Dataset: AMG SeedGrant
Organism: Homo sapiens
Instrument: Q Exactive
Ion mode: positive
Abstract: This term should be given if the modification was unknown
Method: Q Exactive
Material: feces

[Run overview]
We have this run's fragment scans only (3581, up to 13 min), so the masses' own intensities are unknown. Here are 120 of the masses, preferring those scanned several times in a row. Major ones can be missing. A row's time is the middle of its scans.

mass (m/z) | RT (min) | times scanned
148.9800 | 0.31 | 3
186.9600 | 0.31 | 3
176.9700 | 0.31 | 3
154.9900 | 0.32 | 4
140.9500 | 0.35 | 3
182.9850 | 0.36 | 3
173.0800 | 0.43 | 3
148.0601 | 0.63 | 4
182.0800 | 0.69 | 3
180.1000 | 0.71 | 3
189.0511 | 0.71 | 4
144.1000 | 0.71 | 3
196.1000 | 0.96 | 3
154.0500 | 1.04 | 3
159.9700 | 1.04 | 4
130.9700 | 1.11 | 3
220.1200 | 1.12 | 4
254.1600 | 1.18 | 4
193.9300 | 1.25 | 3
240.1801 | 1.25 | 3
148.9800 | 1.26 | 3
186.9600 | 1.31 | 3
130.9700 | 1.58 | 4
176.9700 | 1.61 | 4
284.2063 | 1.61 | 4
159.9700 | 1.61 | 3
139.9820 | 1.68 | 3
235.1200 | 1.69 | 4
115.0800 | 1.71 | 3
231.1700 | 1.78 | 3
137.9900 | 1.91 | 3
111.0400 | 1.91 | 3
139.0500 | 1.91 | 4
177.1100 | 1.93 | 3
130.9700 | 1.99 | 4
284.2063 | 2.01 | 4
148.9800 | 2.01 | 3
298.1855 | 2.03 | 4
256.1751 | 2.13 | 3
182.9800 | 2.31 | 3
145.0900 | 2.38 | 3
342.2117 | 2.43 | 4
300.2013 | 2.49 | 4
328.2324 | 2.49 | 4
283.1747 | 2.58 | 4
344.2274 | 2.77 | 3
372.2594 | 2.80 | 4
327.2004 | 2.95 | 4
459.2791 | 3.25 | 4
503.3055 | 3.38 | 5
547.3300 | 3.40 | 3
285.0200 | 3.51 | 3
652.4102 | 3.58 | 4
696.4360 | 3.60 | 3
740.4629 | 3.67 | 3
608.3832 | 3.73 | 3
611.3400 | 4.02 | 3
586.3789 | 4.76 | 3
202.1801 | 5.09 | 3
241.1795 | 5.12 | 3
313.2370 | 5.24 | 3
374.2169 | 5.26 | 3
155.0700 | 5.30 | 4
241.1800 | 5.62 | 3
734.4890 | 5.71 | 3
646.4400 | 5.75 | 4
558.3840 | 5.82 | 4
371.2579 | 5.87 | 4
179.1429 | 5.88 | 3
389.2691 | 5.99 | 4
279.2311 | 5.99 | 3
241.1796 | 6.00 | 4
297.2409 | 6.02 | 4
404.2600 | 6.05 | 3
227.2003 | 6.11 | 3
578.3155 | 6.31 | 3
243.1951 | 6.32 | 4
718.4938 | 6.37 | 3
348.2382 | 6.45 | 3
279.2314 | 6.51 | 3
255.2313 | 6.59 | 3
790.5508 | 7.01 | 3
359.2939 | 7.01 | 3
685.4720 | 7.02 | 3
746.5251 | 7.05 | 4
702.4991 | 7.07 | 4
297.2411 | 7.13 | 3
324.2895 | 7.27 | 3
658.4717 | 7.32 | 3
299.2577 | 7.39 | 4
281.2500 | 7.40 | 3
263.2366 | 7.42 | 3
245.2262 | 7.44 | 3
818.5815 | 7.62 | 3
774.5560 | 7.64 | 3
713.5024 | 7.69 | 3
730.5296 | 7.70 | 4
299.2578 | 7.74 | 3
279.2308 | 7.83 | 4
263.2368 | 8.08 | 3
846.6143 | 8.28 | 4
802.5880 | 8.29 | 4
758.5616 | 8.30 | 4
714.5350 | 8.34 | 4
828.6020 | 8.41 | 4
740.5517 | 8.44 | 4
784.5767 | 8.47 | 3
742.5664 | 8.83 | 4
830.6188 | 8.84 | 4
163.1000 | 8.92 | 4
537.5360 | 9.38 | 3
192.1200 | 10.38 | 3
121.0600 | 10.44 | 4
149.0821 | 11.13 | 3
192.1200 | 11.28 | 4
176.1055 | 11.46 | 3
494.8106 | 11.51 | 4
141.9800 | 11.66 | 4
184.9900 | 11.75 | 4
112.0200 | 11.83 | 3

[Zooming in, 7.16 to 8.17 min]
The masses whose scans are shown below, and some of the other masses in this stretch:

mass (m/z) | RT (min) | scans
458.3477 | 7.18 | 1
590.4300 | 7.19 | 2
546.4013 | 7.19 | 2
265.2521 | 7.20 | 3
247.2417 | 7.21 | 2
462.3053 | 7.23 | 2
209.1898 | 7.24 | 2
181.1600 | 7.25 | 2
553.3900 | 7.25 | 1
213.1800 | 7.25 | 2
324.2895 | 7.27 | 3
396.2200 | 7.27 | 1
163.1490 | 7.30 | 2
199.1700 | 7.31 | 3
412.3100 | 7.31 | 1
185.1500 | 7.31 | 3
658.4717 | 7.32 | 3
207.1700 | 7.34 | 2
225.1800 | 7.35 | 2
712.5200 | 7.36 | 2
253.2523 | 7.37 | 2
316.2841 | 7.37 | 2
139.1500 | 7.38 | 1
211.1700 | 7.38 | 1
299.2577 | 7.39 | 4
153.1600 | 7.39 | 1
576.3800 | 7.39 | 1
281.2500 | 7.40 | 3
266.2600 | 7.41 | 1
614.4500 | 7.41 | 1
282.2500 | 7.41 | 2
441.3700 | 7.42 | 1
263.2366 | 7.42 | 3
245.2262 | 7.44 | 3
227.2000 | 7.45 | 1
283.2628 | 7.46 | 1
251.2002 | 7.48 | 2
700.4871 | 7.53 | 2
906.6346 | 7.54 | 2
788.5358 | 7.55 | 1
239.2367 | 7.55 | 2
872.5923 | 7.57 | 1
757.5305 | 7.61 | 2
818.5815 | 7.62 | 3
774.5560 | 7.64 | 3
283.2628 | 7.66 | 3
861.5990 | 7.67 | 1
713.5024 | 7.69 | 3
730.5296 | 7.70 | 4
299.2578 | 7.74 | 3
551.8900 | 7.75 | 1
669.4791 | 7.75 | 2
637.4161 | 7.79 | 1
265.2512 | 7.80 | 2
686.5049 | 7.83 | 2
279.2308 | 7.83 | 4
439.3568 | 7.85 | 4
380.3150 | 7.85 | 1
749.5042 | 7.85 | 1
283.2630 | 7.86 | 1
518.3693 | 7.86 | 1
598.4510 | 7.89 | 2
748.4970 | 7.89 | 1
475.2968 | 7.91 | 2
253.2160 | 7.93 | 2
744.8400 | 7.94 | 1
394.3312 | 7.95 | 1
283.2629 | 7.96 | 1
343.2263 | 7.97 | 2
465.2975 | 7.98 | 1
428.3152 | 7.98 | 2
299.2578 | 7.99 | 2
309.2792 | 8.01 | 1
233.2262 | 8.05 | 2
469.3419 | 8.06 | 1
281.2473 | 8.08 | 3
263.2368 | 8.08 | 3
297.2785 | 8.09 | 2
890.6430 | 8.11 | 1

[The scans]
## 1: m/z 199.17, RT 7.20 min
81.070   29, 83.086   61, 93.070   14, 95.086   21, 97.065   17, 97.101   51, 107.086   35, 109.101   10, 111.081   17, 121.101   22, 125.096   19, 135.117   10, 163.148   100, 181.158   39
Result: Low-mass fragments fit 125.096 C8H13O+, 97.101 C7H13+, 95.086 C7H11+, 83.086 C6H11+, 81.070 C6H9+.

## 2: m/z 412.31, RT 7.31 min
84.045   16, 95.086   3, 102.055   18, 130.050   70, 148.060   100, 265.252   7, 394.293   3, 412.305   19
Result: Low-mass fragments fit 130.050 C5H8NO3+, 102.055 C4H8NO2+, 84.045 C4H6NO+. Commonly read as 84.045 (glutamate or glutamine fragment), though other structures fit.

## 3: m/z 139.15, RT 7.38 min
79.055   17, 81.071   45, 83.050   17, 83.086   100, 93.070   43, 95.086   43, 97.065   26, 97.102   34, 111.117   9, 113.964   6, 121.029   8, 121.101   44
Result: Low-mass fragments fit 111.117 C8H15+, 97.102 C7H13+, 95.086 C7H11+, 83.086 C6H11+, 81.071 C6H9+.

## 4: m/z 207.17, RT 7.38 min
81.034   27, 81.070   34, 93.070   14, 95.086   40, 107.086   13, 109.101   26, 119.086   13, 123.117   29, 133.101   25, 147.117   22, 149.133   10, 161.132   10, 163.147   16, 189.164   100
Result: Unknown.

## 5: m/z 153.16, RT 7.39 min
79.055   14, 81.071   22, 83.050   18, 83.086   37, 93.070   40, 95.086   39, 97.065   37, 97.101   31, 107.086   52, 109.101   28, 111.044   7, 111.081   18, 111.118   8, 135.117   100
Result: No confident match or formula.

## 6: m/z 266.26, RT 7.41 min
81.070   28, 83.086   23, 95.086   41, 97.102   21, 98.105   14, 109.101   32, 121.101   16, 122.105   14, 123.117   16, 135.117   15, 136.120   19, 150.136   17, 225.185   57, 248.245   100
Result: Low-mass fragments fit 109.101 C8H13+, 97.102 C7H13+, 95.086 C7H11+, 83.086 C6H11+, 81.070 C6H9+.

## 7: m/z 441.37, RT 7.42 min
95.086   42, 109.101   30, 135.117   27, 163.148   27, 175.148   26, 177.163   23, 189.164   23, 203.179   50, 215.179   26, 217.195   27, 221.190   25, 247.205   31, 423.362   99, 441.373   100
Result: Tentative: Soyaspongenol C (C30H48O2, [M+H]+), CC1(C)C=CC2(C)CCC3(C)C(=CCC4C5(C)CCC(O)C(C)(CO)C5CCC43C)C2C1, or a close isomer.

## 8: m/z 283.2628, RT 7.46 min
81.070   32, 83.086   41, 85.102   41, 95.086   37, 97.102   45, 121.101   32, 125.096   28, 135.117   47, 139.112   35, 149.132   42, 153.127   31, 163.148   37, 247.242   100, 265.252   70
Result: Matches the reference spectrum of FA 18:1: C18H34O2, ion [M+H]+. Double-bond position and branching are not determined.

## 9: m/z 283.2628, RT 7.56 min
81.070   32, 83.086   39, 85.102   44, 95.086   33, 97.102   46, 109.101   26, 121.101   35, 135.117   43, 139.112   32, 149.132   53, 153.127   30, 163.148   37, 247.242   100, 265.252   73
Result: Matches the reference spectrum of FA 18:1: C18H34O2, ion [M+H]+. Double-bond position and branching are not determined.

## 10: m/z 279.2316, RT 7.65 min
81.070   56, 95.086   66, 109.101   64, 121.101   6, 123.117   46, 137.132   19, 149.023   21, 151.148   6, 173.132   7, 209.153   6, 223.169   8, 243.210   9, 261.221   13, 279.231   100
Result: [M+H]+ of C18H30O2. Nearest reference: FA 18:3; the fit is partial. Double-bond position and branching are not determined.

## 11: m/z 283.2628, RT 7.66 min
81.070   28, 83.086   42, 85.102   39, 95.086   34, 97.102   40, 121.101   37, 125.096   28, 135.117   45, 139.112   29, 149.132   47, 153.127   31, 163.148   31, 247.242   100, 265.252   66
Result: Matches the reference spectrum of FA 18:1: C18H34O2, ion [M+H]+.

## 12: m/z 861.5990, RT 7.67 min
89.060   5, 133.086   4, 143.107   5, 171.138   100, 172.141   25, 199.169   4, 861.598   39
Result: Low-mass fragments fit 171.138 C10H19O2+, 89.060 C4H9O2+.

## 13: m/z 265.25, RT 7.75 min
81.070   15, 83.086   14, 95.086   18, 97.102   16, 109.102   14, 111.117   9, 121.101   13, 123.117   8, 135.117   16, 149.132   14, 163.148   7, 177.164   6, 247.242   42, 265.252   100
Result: No confident match or formula.

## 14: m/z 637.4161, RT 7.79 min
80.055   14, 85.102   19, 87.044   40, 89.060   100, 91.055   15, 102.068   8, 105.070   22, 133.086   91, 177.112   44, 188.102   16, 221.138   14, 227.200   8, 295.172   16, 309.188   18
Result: Low-mass fragments fit 105.070 C8H9+, 91.055 C7H7+, 89.060 C4H9O2+, 87.044 C4H7O2+, 85.102 C6H13+. Commonly read as 91.055 (benzyl or tropylium), 89.060 (polyethylene glycol unit), though other structures fit.

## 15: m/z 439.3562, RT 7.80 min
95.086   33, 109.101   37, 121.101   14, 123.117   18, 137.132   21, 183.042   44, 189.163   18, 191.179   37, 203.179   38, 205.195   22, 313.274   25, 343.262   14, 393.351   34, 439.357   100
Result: Low-mass fragments fit 137.132 C10H17+, 123.117 C9H15+, 121.101 C9H13+, 109.101 C8H13+, 95.086 C7H11+.

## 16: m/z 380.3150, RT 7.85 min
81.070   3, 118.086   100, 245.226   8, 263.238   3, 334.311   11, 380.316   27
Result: [M+H]+ of C23H41NO3. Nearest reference: FA 18:2 amide of valine; the fit is partial. Double-bond position and branching are not determined.

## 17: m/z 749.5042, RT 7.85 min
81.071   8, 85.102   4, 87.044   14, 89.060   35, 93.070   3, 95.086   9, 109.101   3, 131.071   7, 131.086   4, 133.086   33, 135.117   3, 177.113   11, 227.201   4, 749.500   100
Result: Low-mass fragments fit 131.086 C10H11+, 131.071 C6H11O3+, 89.060 C4H9O2+, 87.044 C4H7O2+, 85.102 C6H13+. Commonly read as 89.060 (polyethylene glycol unit), though other structures fit.

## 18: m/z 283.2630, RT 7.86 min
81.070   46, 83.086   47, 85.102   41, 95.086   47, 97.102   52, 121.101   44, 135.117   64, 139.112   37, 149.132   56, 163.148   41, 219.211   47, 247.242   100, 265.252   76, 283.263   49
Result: Tentative: FA 18:1 (C18H34O2, [M+H]+). The chain is known only by its carbons and double bonds.

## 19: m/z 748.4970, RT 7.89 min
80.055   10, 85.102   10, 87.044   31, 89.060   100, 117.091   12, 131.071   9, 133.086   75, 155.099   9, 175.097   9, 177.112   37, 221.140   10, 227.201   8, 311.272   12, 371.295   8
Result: Low-mass fragments fit 131.071 C6H11O3+, 117.091 C6H13O2+, 89.060 C4H9O2+, 87.044 C4H7O2+. Commonly read as 89.060 (polyethylene glycol unit), though other structures fit.

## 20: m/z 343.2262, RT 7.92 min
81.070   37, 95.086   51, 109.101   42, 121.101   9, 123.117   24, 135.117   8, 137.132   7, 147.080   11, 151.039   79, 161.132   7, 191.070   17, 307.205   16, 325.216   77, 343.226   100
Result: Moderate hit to 2-Hydroxy-6-[(8Z,11Z)-8,11,14-pentadecatrien-1-yl]benzoic acid, C=CCC=CCC=CCCCCCCCc1cccc(O)c1C(=O)O; C22H30O3 as [M+H]+. The formula is firmer than the structure. Chain, branch and double-bond positions are not determined.

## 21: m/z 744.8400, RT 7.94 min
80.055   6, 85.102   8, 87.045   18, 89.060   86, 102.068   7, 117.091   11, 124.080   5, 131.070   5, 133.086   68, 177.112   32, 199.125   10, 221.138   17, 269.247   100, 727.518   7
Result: Low-mass fragments fit 117.091 C6H13O2+, 89.060 C4H9O2+, 87.045 C4H7O2+, 85.102 C6H13+. Commonly read as 89.060 (polyethylene glycol unit), though other structures fit.

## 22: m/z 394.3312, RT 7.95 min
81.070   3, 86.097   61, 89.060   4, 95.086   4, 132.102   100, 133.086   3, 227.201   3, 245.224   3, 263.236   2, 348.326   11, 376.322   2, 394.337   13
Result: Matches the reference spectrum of FA 18:2 amide of leucine: C24H43NO3, ion [M+H]+. Double-bond position and branching are not determined.

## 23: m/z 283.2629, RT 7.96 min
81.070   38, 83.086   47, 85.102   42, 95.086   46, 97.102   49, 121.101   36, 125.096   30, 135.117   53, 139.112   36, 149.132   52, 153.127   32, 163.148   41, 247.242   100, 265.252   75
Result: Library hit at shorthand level: FA 18:1 | C18H34O2 | [M+H]+.

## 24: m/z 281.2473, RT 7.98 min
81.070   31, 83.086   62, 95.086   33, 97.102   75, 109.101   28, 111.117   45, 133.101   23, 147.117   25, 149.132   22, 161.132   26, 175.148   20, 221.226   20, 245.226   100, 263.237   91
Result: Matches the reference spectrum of FA 18:2: C18H32O2, ion [M+H]+. The chain is known only by its carbons and double bonds.

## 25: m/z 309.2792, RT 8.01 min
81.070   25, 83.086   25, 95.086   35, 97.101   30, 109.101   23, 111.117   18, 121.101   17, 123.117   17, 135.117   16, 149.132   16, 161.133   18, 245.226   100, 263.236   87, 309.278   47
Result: [M+H]+ of FA 18:2 ethyl ester, C20H36O2; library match, given at the level the spectrum supports.

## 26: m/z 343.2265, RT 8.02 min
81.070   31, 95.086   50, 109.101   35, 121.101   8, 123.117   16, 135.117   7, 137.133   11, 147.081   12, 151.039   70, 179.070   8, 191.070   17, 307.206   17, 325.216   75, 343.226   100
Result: Level 3: C22H30O3 | [M+H]+ | 2-Hydroxy-6-[(8Z,11Z)-8,11,14-pentadecatrien-1-yl]benzoic acid or isomer | C=CCC=CCC=CCCCCCCCc1cccc(O)c1C(=O)O Chain, branch and double-bond positions are not determined.

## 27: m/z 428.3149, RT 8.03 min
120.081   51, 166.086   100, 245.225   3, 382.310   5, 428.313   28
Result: C27H41NO3, seen as [M+H]+: FA 18:2 amide of phenylalanine. Double-bond position and branching are not determined.

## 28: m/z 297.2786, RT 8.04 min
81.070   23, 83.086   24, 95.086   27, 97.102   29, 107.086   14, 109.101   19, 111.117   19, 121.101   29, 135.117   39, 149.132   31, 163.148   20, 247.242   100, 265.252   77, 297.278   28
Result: Formula only (level 4): C19H36O2, [M+H]+.

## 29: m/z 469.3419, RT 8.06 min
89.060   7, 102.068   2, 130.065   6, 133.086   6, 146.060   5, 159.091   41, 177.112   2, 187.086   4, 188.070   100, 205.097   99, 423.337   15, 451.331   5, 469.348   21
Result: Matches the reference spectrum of FA 18:1 amide of tryptophan: C29H44N2O3, ion [M+H]+.

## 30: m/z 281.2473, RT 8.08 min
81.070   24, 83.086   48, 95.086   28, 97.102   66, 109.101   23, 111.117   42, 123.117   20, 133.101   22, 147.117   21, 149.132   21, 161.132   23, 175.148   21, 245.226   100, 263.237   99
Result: FA 18:2, C18H32O2, [M+H]+ (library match). Double-bond position and branching are not determined.

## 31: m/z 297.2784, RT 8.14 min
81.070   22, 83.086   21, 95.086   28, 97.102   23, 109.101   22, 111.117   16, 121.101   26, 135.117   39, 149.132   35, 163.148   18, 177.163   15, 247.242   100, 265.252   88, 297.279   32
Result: Formula only (level 4): C19H36O2, [M+H]+.

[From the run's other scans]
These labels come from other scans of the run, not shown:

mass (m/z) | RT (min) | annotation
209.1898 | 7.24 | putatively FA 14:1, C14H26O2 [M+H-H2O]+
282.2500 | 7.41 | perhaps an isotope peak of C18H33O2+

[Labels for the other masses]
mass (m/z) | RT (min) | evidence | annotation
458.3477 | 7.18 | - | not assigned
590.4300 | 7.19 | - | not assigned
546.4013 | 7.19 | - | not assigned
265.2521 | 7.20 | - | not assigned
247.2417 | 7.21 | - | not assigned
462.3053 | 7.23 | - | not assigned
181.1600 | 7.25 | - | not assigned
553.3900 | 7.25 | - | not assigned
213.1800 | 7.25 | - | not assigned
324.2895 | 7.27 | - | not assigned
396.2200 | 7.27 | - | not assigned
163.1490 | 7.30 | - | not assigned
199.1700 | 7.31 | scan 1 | not assigned
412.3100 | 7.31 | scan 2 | not assigned
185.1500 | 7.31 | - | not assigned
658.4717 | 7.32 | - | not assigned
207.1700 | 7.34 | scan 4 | not assigned
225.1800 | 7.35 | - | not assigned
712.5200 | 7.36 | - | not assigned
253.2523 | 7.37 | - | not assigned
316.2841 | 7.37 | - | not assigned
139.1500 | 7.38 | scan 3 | not assigned
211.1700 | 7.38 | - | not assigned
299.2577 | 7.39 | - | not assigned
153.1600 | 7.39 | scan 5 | not assigned
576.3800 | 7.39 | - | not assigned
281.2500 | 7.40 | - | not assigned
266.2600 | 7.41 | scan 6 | not assigned
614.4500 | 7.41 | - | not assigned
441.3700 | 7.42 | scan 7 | tentatively Soyaspongenol C or an isomer, C30H48O2 [M+H]+
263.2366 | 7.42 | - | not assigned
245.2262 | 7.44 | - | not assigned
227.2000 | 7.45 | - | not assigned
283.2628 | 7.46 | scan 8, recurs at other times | putatively FA 18:1, C18H34O2 [M+H]+ (perhaps background, or a peak's tail)
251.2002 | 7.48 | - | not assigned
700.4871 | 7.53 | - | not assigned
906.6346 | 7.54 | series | probably an ethoxylated polymer, in a series 44.026 Da apart in neutral mass
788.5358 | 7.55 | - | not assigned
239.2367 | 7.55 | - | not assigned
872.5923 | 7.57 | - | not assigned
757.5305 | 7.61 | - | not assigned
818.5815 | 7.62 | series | probably an ethoxylated polymer, in a series 44.026 Da apart in neutral mass
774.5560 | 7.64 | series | probably an ethoxylated polymer, in a series 44.026 Da apart in neutral mass
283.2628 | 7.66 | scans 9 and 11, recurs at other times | putatively FA 18:1, C18H34O2 [M+H]+ (perhaps background, or a peak's tail)
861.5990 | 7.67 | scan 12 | not assigned
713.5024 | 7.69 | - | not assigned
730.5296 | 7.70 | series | probably an ethoxylated polymer, in a series 44.026 Da apart in neutral mass
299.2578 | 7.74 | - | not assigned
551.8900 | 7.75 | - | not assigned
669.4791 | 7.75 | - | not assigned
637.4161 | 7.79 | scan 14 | not assigned
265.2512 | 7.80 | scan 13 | not assigned
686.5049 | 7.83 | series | probably an ethoxylated polymer, in a series 44.026 Da apart in neutral mass
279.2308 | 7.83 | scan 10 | tentatively FA 18:3 or an isomer, C18H30O2 [M+H]+
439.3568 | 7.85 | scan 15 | not assigned
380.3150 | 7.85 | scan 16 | tentatively FA 18:2 amide of valine or an isomer, C23H41NO3 [M+H]+
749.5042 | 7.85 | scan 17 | not assigned
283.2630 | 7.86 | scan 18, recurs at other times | tentatively FA 18:1 or an isomer, C18H34O2 [M+H]+ (perhaps background, or a peak's tail)
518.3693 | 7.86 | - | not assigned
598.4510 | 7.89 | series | probably an ethoxylated polymer, in a series 44.026 Da apart in neutral mass
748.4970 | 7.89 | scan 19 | not assigned
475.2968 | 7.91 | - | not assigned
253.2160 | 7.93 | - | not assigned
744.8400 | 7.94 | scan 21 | not assigned
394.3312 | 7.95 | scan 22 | putatively FA 18:2 amide of leucine, C24H43NO3 [M+H]+
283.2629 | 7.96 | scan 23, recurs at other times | putatively FA 18:1, C18H34O2 [M+H]+ (perhaps background, or a peak's tail)
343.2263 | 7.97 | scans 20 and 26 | tentatively 2-Hydroxy-6-[(8Z,11Z)-8,11,14-pentadecatrien-1-yl]benzoic acid or an isomer, C22H30O3 [M+H]+
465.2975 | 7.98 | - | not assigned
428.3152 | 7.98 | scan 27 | putatively FA 18:2 amide of phenylalanine, C27H41NO3 [M+H]+
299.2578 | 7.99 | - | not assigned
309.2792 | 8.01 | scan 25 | putatively FA 18:2 ethyl ester, C20H36O2 [M+H]+
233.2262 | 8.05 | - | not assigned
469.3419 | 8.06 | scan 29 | putatively FA 18:1 amide of tryptophan, C29H44N2O3 [M+H]+
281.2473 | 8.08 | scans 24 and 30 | putatively FA 18:2, C18H32O2 [M+H]+
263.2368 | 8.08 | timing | probably [M+H-H2O]+ of the molecule that gives 281.2473 (putatively FA 18:2)
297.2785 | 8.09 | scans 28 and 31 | probably C19H36O2 [M+H]+
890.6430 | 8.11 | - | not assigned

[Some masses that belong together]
- At 8.08 min, 2 masses probably come from one molecule, putatively FA 18:2 (C18H32O2): 281.2473 [M+H]+ and 263.2368 [M+H-H2O]+.